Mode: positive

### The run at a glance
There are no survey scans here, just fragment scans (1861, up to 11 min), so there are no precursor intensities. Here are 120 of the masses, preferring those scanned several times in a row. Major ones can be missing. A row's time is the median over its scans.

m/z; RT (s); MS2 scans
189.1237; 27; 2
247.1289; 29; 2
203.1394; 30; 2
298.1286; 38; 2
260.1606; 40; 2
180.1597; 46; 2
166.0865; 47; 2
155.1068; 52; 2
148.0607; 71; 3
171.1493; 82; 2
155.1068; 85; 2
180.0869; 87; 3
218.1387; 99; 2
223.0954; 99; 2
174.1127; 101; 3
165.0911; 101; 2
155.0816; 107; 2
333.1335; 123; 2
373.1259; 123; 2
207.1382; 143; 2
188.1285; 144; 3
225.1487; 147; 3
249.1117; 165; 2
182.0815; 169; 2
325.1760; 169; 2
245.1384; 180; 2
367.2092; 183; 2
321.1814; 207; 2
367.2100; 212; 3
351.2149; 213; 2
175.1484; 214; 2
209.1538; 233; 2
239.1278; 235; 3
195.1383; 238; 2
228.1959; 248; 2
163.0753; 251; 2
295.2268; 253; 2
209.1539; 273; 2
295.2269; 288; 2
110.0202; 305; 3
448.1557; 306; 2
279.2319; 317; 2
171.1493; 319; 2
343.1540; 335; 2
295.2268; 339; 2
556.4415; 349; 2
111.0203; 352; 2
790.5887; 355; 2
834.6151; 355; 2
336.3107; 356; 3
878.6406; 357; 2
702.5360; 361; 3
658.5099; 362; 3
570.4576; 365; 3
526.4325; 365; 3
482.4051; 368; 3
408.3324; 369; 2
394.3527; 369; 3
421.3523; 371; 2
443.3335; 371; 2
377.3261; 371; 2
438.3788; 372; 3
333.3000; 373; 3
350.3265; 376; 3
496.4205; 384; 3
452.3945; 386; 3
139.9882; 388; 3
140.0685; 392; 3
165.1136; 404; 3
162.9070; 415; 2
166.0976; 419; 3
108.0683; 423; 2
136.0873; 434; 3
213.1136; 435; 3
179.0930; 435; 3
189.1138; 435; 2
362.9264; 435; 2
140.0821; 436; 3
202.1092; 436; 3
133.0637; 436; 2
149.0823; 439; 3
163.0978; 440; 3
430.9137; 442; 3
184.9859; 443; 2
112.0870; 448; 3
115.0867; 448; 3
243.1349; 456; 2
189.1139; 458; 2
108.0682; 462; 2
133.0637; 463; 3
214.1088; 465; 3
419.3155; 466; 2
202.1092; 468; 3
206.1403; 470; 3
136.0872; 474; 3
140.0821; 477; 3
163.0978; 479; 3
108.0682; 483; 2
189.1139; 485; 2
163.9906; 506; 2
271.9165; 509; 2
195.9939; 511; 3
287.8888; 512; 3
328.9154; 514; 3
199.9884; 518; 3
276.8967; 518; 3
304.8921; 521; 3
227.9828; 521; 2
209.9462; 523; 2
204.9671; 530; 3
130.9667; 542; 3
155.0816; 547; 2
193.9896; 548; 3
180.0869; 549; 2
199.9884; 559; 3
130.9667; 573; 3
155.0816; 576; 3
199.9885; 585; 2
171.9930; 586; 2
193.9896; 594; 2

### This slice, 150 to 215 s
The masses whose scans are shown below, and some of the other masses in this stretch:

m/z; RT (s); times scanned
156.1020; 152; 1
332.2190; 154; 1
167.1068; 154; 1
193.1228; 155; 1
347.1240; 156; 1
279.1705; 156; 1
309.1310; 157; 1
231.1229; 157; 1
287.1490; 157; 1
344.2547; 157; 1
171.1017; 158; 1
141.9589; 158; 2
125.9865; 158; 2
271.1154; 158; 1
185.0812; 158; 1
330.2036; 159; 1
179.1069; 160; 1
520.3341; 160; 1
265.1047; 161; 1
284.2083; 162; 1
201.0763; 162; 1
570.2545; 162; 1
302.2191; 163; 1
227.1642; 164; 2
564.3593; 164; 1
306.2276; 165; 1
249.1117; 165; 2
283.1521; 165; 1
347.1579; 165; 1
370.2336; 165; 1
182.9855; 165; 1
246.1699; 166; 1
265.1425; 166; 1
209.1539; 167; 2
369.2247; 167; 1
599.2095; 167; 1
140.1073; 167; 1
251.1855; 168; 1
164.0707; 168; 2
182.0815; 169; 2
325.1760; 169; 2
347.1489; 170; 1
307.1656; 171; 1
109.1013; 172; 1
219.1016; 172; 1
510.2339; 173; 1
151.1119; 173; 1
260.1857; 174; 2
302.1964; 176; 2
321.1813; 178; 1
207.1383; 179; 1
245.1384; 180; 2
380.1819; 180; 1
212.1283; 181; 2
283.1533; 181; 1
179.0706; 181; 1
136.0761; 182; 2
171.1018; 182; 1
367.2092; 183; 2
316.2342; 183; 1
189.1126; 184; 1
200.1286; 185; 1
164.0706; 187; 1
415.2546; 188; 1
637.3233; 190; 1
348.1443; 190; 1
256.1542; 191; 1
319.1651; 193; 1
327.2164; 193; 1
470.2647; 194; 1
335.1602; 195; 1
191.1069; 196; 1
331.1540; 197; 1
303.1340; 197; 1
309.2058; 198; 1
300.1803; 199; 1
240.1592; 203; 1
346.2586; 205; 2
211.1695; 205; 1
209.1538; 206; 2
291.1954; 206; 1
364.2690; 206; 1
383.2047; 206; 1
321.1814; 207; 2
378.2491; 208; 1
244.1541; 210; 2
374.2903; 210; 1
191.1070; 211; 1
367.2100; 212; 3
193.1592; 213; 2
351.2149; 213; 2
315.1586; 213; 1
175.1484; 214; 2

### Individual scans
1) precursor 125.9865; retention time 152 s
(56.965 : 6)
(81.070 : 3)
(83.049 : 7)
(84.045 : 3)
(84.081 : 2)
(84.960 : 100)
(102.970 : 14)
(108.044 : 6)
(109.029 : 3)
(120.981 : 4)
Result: Probably not a sample metabolite as such: calcium adduct ion, CaC3H4NO2+. (p = 0.65)

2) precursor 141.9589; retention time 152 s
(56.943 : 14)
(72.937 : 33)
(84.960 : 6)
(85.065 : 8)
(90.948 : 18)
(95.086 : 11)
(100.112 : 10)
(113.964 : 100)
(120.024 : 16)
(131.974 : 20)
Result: Likely inorganic or metal-containing ion. (p = 0.80)

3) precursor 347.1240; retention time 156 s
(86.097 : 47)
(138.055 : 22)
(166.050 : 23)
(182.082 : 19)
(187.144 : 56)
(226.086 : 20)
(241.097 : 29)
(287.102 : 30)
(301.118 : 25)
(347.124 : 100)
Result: Ion formula probably C17H19N2O6+. (p = 0.78).
Peaks: m/z 86.097 C5H12N+ | m/z 138.055 C7H8NO2+ | m/z 166.050 C8H8NO3+ (C9H11NO3 lost) | m/z 182.082 C9H12NO3+ (C8H7NO3 lost) | m/z 226.086 C14H12NO2+ (C3H7NO4 lost) | m/z 241.097 C14H13N2O2+ (C3H6O4 lost) | m/z 287.102 C15H15N2O4+ (C2H4O2 lost) | m/z 301.118 C16H17N2O4+ (CH2O2 lost) | m/z 347.124 C17H19N2O6+ precursor

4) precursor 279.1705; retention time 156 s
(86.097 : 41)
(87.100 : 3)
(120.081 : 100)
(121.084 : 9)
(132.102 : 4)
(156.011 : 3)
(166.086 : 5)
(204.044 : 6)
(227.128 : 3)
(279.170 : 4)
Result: [M+H]+ of C15H22N2O3; a weak lead is H-Phe-Leu-OH, CC(C)CC(NC(=O)C(N)Cc1ccccc1)C(=O)O or something close to it. (p = 0.54).
Peaks: m/z 86.097 C5H12N+ (C10H11NO3 lost) | m/z 120.081 C8H10N+ (C7H13NO3 lost) | m/z 132.102 C6H14NO2+ (C9H9NO lost) | m/z 166.086 C9H12NO2+ (C6H11NO lost) | m/z 279.170 C15H23N2O3+ precursor

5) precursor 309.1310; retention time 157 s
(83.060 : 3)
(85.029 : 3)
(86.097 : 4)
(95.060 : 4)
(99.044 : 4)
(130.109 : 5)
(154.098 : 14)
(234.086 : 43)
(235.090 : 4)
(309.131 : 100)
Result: Ion C14H22NaO6+, likely [M+Na]+ of C14H22O6; structure open. (p = 0.92). Class: Benzene and substituted derivatives. A better scan would help confirm this.
Peaks: m/z 85.029 C4H5O2+ | m/z 99.044 C5H7O2+ | m/z 234.086 C11H15NaO4+• | m/z 309.131 C14H22NaO6+ precursor
Candidates for C14H22O6 [M+Na]+, with the chance of each: COc1cc(CCCO)cc(OC)c1OC(CO)CO 0.31 | none of these 0.69

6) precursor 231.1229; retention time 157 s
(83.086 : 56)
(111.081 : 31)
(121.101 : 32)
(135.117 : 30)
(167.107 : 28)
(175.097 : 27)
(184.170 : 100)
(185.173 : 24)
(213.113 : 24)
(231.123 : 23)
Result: Precursor loses H2O to 213.113, CH2O2 + H2O to 167.107. Fragments with one fitting formula: 121.101 C9H13+, 111.081 C7H11O+, 83.086 C6H11+.

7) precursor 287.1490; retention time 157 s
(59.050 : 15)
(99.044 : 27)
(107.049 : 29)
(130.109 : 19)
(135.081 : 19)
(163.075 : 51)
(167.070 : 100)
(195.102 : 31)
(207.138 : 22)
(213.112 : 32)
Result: Comes out with scan 5, and the two masses fit one molecule, C14H22O6, as [M+Na]+ there and [M+H]+ here. Going by this scan only: Fragments with one fitting formula: 135.081 C9H11O+, 107.049 C7H7O+, 99.044 C5H7O2+, 59.050 C3H7O+.

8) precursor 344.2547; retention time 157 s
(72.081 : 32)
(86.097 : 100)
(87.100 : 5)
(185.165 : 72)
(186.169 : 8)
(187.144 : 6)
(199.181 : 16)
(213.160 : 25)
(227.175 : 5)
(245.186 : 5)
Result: Ion C17H34N3O4+, likely [M+H]+ of C17H33N3O4; structure open. (p = 0.98).
Peaks: m/z 72.081 C4H10N+ | m/z 86.097 C5H12N+ | m/z 185.165 C10H21N2O+ (C7H13NO3 lost) | m/z 187.144 C9H19N2O2+ (C8H15NO2 lost) | m/z 199.181 C11H23N2O+ (C6H11NO3 lost) | m/z 213.160 C11H21N2O2+ (C6H13NO2 lost) | m/z 227.175 C12H23N2O2+ (C5H11NO2 lost) | m/z 245.186 C12H25N2O3+ (C5H9NO lost)
Candidates for C17H33N3O4 [M+H]+, with the chance of each: Val-Ile-Ile, CCC(C)C(NC(=O)C(NC(=O)C(N)C(C)C)C(C)CC)C(=O)O 0.06 | Val-Ile-Leu, CCC(C)C(NC(=O)C(N)C(C)C)C(=O)NC(CC(C)C)C(=O)O 0.04 | Val-Leu-Ile, CCC(C)C(NC(=O)C(CC(C)C)NC(=O)C(N)C(C)C)C(=O)O 0.03 | none of these 0.87

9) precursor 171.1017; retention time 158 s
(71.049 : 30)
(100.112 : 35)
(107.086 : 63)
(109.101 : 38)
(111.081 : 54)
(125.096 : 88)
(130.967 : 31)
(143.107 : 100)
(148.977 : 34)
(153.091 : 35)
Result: Ion C9H15O3+, likely [M+H]+ of C9H14O3; structure open. (p = 0.88).
Peaks: m/z 71.049 C4H7O+ (C5H8O2 lost) | m/z 107.086 C8H11+ (CH2O2 + H2O lost) | m/z 109.101 C8H13+ (CH2O3 lost) | m/z 111.081 C7H11O+ (C2H4O2 lost) | m/z 125.096 C8H13O+ (CH2O2 lost) | m/z 143.107 C8H15O2+ (CO lost) | m/z 153.091 C9H13O2+ (H2O lost)

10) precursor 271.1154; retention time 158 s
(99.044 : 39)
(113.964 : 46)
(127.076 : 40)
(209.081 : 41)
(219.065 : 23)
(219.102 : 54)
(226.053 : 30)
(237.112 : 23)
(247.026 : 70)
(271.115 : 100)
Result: Fragments with one fitting formula: 127.076 C7H11O2+, 99.044 C5H7O2+.

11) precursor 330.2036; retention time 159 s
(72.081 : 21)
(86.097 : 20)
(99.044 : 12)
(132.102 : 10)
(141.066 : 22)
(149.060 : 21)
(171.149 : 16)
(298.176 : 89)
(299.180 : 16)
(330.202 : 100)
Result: Ion formula probably C15H28N3O5+. A better scan would help confirm this. (p = 0.81).
Peaks: m/z 72.081 C4H10N+ | m/z 86.097 C5H12N+ | m/z 99.044 C5H7O2+ | m/z 132.102 C6H14NO2+ (C9H14N2O3 lost) | m/z 141.066 C6H9N2O2+ (C9H19NO3 lost) | m/z 149.060 C9H9O2+ | m/z 171.149 C9H19N2O+ (C6H9NO4 lost) | m/z 298.176 C14H24N3O4+ (CH4O lost) | m/z 330.202 C15H28N3O5+ precursor

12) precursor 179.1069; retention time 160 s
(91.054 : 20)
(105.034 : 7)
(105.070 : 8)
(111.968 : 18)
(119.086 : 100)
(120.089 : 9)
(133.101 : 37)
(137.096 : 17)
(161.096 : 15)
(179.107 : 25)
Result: Ion C11H15O2+, likely [M+H]+ of C11H14O2; structure open. (p = 0.76).
Peaks: m/z 91.054 C7H7+ (C4H8O2 lost) | m/z 105.034 C7H5O+ (C4H10O lost) | m/z 105.070 C8H9+ (C3H6O2 lost) | m/z 119.086 C9H11+ (C2H4O2 lost) | m/z 133.101 C10H13+ (CH2O2 lost) | m/z 137.096 C9H13O+ (C2H2O lost) | m/z 161.096 C11H13O+ (H2O lost) | m/z 179.107 C11H15O2+ precursor

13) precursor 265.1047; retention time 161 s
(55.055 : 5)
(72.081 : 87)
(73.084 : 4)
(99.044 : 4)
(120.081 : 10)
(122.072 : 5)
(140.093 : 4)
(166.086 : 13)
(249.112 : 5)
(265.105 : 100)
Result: Formula candidates: C10H13N6O3+ 0.32. Fragments with one fitting formula: 122.072 C6H8N3+, 120.081 C8H10N+, 99.044 C5H7O2+, 72.081 C4H10N+, 55.055 C4H7+.

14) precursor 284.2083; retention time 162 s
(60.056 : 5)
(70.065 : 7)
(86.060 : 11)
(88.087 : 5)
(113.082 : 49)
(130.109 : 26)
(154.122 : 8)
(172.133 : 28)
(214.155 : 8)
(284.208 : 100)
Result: Formula candidates: C13H26N5O2+ 0.36. Fragments with one fitting formula: 113.082 C4H9N4+, 88.087 C3H10N3+, 70.065 C4H8N+.

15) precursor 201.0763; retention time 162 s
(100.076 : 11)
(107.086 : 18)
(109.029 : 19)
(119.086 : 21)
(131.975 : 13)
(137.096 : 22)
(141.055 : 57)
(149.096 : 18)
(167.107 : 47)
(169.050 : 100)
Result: Ion formula probably C9H13O5+. (p = 0.59).
Peaks: m/z 109.029 C6H5O2+ (C3H8O3 lost) | m/z 141.055 C7H9O3+ (C2H4O2 lost) | m/z 169.050 C8H9O4+ (CH4O lost)

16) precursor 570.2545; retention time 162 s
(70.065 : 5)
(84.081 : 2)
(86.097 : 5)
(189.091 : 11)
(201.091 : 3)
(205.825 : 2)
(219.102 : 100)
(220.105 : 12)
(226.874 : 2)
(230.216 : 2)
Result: [M+NH4]+ of C27H36O12; a weak lead is 5'-Methoxyisolariciresinol 3alpha-O-beta-glucopyranoside, COc1cc2c(cc1O)C(c1cc(OC)c(O)c(OC)c1)C(COC1OC(CO)C(O)C(O)C1O)C(CO)C2 or something close to it. (p = 0.53). Class: Lignan glycosides.
Peaks: m/z 189.091 C12H13O2+ | m/z 219.102 C13H15O3+
Candidates for C27H36O12 [M+NH4]+, with the chance of each: 5'-Methoxyisolariciresinol 3alpha-O-beta-glucopyranoside, COc1cc2c(cc1O)C(c1cc(OC)c(O)c(OC)c1)C(COC1OC(CO)C(O)C(O)C1O)C(CO)C2 0.17 | Lyoniside, COc1cc(C2c3c(cc(OC)c(O)c3OC)CC(CO)C2COC2OCC(O)C(O)C2O)cc(OC)c1O 0.13 | none of these 0.70

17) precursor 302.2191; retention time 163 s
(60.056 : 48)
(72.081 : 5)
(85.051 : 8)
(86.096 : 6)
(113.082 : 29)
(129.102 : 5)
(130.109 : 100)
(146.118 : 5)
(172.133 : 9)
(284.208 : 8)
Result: Formula candidates: C13H28N5O3+ 0.75. Top candidate: [M+H]+ of C13H27N5O3. If C13H28N5O3+: assigned product ions: 284.208 C13H26N5O2+, 172.133 C9H18NO2+, 146.118 C7H16NO2+, 129.102 C6H13N2O+, 113.082 C4H9N4+, 86.096 C5H12N+, 72.081 C4H10N+.

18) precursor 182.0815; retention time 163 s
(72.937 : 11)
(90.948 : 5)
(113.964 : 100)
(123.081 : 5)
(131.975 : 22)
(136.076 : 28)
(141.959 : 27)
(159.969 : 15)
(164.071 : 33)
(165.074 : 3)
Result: Ion formula probably C9H12NO3+. Much of the strong signal is not assigned to this ion.

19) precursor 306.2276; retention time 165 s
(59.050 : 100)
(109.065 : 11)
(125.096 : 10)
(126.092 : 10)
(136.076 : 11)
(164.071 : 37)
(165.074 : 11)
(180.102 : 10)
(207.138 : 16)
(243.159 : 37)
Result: Ion formula probably C15H32NO5+. A better scan would help confirm this. (p = 0.75).
Peaks: m/z 59.050 C3H7O+ | m/z 109.065 C7H9O+ | m/z 125.096 C8H13O+ | m/z 126.092 C7H12NO+ | m/z 136.076 C8H10NO+ | m/z 207.138 C13H19O2+ | m/z 243.159 C13H23O4+

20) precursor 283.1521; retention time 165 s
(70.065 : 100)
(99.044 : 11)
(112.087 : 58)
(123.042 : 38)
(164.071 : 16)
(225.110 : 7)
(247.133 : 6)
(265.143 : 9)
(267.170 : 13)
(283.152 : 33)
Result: Fragments with one fitting formula: 112.087 C5H10N3+, 99.044 C5H7O2+, 70.065 C4H8N+.

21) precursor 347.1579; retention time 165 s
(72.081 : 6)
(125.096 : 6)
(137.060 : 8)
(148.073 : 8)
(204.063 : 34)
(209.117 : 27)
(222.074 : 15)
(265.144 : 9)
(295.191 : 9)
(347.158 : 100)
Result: Ion formula probably C16H24N2NaO5+. Another ion of the same compound would help confirm this. (p = 0.51).
Peaks: m/z 72.081 C4H10N+ | m/z 125.096 C8H13O+ | m/z 137.060 C8H9O2+ | m/z 148.073 C7H11NNaO+ (C9H13NO4 lost) | m/z 204.063 C9H11NNaO3+ (C7H13NO2 lost) | m/z 209.117 C12H17O3+ (C4H7N2NaO2 lost) | m/z 222.074 C9H13NNaO4+ (C7H11NO lost) | m/z 265.144 C15H21O4+ (CH3N2NaO lost) | m/z 347.158 C16H24N2NaO5+ precursor

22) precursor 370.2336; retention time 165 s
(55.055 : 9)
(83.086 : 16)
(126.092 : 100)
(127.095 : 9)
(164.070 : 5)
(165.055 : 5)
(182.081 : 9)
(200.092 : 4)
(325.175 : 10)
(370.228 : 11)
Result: Formula candidates: C18H32N3O5+ 0.55. Top candidate: [M+H]+ of C18H31N3O5. If C18H32N3O5+: fragments: 325.175 C16H25N2O5+, 200.092 C9H14NO4+, 182.081 C9H12NO3+, 165.055 C9H9O3+, 164.070 C9H10NO2+, 126.092 C7H12NO+, 83.086 C6H11+, 55.055 C4H7+. Precursor loses C2H7N to 325.175.

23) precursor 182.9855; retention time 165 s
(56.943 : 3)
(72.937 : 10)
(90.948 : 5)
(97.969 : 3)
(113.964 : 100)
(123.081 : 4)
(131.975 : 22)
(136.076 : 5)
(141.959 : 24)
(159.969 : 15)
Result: Likely inorganic or metal-containing ion. (p = 0.80)

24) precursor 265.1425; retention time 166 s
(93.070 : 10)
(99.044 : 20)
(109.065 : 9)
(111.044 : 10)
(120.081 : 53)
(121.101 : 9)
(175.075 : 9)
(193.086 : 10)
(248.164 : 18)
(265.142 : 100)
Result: Fragments with one fitting formula: 121.101 C9H13+, 120.081 C8H10N+, 111.044 C6H7O2+, 109.065 C7H9O+, 99.044 C5H7O2+, 93.070 C7H9+.

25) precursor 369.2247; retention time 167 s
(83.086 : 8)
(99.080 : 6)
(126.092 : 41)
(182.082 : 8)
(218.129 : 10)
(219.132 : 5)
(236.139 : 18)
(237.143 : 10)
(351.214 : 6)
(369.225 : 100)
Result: Ion formula probably C18H34NaO6+. A better scan would help confirm this.

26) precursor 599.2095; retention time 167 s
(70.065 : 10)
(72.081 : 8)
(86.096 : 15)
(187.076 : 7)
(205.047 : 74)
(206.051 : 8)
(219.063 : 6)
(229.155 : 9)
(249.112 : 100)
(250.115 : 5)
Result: Fragments with one fitting formula: 86.096 C5H12N+, 72.081 C4H10N+, 70.065 C4H8N+.

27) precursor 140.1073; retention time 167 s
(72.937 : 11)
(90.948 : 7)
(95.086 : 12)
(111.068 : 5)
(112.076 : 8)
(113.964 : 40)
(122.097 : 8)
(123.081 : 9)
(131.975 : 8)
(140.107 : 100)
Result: Ion formula probably C8H14NO+.

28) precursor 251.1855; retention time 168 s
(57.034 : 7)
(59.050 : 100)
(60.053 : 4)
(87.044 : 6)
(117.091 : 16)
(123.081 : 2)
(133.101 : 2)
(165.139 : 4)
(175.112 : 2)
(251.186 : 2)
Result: Tentatively Tetrapropylene glycol, CC(O)COC(C)COC(C)COC(C)CO (C12H26O5, [M+H]+). (p = 0.51). Class: Organooxygen compounds.
Peaks: m/z 57.034 C3H5O+ | m/z 59.050 C3H7O+ (C9H20O4 lost) | m/z 87.044 C4H7O2+ | m/z 117.091 C6H13O2+ (C6H14O3 lost) | m/z 251.186 C12H27O5+ precursor
Candidates for C12H26O5 [M+H]+, with the chance of each: Tetrapropylene glycol, CC(O)COC(C)COC(C)COC(C)CO 0.51 | CC(O)COCC(C)OC(C)COCC(C)O 0.07 | 1-[2-[2-(2-hydroxypropoxy)propoxy]propoxy]propan-2-ol, CC(O)COCC(C)OCC(C)OCC(C)O 0.06 | 3-[3-[3-(3-hydroxypropoxy)propoxy]propoxy]propan-1-ol, OCCCOCCCOCCCOCCCO 0.04 | none of these 0.32

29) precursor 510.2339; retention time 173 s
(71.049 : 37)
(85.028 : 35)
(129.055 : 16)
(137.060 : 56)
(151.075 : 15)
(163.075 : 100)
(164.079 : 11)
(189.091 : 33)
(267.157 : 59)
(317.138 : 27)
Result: [M+NH4]+ of C25H32O10; probably Massonianoside B, COc1cc(C2Oc3c(O)cc(CCCO)cc3C2CO)ccc1OC1OC(C)C(O)C(O)C1O or a near isomer. (p = 0.79).
Peaks: m/z 71.049 C4H7O+ | m/z 85.028 C4H5O2+ | m/z 129.055 C6H9O3+ | m/z 137.060 C8H9O2+ | m/z 151.075 C9H11O2+ | m/z 163.075 C10H11O2+ | m/z 189.091 C12H13O2+ | m/z 317.138 C18H21O5+ (C7H15NO5 lost)
Candidates for C25H32O10 [M+NH4]+, with the chance of each: Massonianoside B, COc1cc(C2Oc3c(O)cc(CCCO)cc3C2CO)ccc1OC1OC(C)C(O)C(O)C1O 0.49 | COc1cc(C2Oc3cc(CCCO)ccc3OC2COC2OC(C)C(O)C(O)C2O)ccc1O 0.05 | COc1cc(C2Oc3c(O)cc(CCCO)cc3C2COC2OC(C)C(O)C(O)C2O)ccc1O 0.04 | none of these 0.42

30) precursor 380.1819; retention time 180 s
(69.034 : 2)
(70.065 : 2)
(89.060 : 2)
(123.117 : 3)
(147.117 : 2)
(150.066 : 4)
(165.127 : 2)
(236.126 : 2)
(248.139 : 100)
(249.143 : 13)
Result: Likely CCCCCC(=O)Cc1cnc2ccn(C3OC(CO)C(O)C3O)c(=O)n12 (C18H25N3O6, [M+H]+). (p = 0.74).
Peaks: m/z 248.139 C13H18N3O2+ (C5H8O4 lost)
Candidates for C18H25N3O6 [M+H]+, with the chance of each: CCCCCC(=O)Cc1cnc2ccn(C3OC(CO)C(O)C3O)c(=O)n12 0.74 | none of these 0.26

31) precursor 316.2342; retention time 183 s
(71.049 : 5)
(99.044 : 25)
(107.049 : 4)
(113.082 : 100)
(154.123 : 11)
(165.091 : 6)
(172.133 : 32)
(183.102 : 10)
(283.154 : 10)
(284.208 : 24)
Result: Formula candidates: C14H30N5O3+ 0.33. Precursor loses CH4O to 284.208. Fragments with one fitting formula: 154.123 C9H16NO+, 113.082 C4H9N4+, 99.044 C5H7O2+, 71.049 C4H7O+.

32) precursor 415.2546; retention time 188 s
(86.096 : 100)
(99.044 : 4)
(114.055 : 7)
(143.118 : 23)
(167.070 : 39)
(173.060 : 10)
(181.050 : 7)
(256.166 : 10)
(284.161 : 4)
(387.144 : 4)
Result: Ion C19H35N4O6+, likely [M+H]+ of C19H34N4O6; structure open. A better scan would help confirm this. (p = 0.85).
Peaks: m/z 86.096 C5H12N+ | m/z 114.055 C5H8NO2+ | m/z 143.118 C7H15N2O+ | m/z 167.070 C9H11O3+ | m/z 173.060 C11H9O2+ | m/z 181.050 C9H9O4+ | m/z 256.166 C12H22N3O3+ (C7H13NO3 lost) | m/z 284.161 C13H22N3O4+ (C6H13NO2 lost)

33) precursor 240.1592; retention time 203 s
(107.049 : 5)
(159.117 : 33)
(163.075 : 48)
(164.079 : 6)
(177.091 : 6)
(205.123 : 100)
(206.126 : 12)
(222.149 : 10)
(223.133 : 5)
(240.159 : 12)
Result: The ion is C13H22NO3+. (p = 1.00).
Peaks: m/z 107.049 C7H7O+ (C6H15NO2 lost) | m/z 159.117 C12H15+ | m/z 163.075 C10H11O2+ | m/z 177.091 C11H13O2+ | m/z 205.123 C13H17O2+ (H2O + NH3 lost) | m/z 222.149 C13H20NO2+ (H2O lost) | m/z 223.133 C13H19O3+ (NH3 lost) | m/z 240.159 C13H22NO3+ precursor

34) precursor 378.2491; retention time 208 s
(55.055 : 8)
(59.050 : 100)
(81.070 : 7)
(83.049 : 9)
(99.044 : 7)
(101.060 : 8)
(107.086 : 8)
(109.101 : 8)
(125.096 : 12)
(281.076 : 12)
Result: Ion C18H36NO7+, likely [M+NH4]+ of C18H32O7; structure open. (p = 0.96).
Peaks: m/z 55.055 C4H7+ | m/z 59.050 C3H7O+ | m/z 81.070 C6H9+ | m/z 83.049 C5H7O+ | m/z 99.044 C5H7O2+ | m/z 101.060 C5H9O2+ | m/z 107.086 C8H11+ | m/z 109.101 C8H13+ | m/z 125.096 C8H13O+

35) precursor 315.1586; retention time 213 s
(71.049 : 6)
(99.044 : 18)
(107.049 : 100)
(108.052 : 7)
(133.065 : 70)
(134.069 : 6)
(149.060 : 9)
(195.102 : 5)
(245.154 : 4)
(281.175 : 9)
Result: [M+H]+ of C19H22O4. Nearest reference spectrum Platyphyllonol, O=C(CCc1ccc(O)cc1)CC(O)CCc1ccc(O)cc1; the fit is partial, so an isomer is as likely.
Peaks: m/z 107.049 C7H7O+ | m/z 133.065 C9H9O+ (C10H14O3 lost)

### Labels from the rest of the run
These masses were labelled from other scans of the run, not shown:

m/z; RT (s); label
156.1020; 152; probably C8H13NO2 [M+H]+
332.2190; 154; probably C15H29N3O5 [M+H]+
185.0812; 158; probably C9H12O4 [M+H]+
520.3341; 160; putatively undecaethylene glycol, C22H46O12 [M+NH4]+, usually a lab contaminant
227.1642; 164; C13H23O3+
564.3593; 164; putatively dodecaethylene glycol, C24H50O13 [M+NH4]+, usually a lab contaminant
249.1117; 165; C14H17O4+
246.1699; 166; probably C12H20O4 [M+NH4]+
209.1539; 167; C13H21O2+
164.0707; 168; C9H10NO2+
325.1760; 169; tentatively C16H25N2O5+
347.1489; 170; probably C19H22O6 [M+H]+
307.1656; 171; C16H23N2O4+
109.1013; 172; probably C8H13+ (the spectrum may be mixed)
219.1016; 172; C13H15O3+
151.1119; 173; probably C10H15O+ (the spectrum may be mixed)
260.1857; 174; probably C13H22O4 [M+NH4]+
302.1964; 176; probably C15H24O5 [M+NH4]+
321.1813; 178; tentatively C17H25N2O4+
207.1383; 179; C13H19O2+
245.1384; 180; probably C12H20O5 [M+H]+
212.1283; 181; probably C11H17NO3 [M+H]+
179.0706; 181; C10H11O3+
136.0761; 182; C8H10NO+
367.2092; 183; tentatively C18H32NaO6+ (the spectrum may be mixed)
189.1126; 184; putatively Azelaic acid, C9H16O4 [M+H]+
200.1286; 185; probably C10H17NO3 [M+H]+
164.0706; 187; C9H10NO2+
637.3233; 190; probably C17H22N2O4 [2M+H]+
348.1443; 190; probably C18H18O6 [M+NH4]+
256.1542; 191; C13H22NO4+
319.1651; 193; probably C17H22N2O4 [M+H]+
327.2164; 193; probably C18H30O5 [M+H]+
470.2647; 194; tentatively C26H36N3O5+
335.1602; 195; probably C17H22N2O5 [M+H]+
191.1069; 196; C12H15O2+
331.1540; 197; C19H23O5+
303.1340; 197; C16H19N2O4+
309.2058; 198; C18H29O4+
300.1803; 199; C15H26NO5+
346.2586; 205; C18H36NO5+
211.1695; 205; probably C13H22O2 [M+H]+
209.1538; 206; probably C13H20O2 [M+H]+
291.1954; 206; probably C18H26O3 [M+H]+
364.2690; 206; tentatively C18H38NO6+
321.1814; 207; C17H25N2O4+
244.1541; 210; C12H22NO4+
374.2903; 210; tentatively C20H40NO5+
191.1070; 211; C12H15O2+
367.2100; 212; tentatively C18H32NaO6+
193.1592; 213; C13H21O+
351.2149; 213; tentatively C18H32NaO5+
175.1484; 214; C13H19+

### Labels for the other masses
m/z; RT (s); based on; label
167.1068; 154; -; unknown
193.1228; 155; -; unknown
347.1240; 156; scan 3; tentatively C17H19N2O6+
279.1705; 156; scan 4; tentatively H-Phe-Leu-OH or an isomer, C15H22N2O3 [M+H]+
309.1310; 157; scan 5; probably C14H22O6 [M+Na]+
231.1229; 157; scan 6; unknown
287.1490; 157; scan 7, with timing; probably [M+H]+ of the molecule that gives 309.1310 (C14H22O6)
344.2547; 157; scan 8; probably C17H33N3O4 [M+H]+
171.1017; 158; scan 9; probably C9H14O3 [M+H]+
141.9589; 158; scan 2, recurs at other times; probably an inorganic or metal-containing ion (perhaps background, or a peak's tail)
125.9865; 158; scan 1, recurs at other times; probably a calcium adduct ion (perhaps background, or a peak's tail)
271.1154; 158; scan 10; unknown
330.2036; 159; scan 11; tentatively C15H28N3O5+
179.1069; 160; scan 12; probably C11H14O2 [M+H]+
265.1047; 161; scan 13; unknown
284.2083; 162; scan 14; unknown
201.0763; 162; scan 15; tentatively C9H13O5+
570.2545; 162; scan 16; tentatively 5'-Methoxyisolariciresinol 3alpha-O-beta-glucopyranoside or an isomer, C27H36O12 [M+NH4]+
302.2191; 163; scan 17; unknown
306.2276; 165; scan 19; tentatively C15H32NO5+
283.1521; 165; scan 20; unknown
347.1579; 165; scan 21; tentatively C16H24N2NaO5+
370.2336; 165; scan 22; unknown
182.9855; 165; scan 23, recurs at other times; probably an inorganic or metal-containing ion (perhaps background, or a peak's tail)
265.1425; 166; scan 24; unknown
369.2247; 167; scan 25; tentatively C18H34NaO6+
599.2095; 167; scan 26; unknown
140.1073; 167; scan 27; tentatively C8H14NO+
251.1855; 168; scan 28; tentatively Tetrapropylene glycol, C12H26O5 [M+H]+, usually a lab contaminant
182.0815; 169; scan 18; tentatively C9H12NO3+ (the spectrum may be mixed)
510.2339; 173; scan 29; likely Massonianoside B or an isomer, C25H32O10 [M+NH4]+
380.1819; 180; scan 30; likely CCCCCC(=O)Cc1cnc2ccn(C3OC(CO)C(O)C3O)c(=O)n12, C18H25N3O6 [M+H]+
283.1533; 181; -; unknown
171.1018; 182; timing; probably [M+H-H2O]+ of the molecule that gives 189.1126 (putatively Azelaic acid)
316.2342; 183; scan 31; unknown
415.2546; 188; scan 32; probably C19H34N4O6 [M+H]+
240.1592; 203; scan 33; C13H22NO3+
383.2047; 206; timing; probably [M+Na]+ of the molecule that gives 378.2491 (C18H32O7)
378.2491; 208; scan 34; probably C18H32O7 [M+NH4]+
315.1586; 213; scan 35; tentatively Platyphyllonol or an isomer, C19H22O4 [M+H]+

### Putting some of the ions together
- At 157 s, 2 masses probably come from one molecule, C14H22O6: 309.1310 [M+Na]+ and 287.1490 [M+H]+.
- At 184 s, 2 masses probably come from one molecule, putatively Azelaic acid (C9H16O4): 189.1126 [M+H]+ and 171.1018 [M+H-H2O]+.
- At 208 s, 2 masses probably come from one molecule, C18H32O7: 378.2491 [M+NH4]+ and 383.2047 [M+Na]+.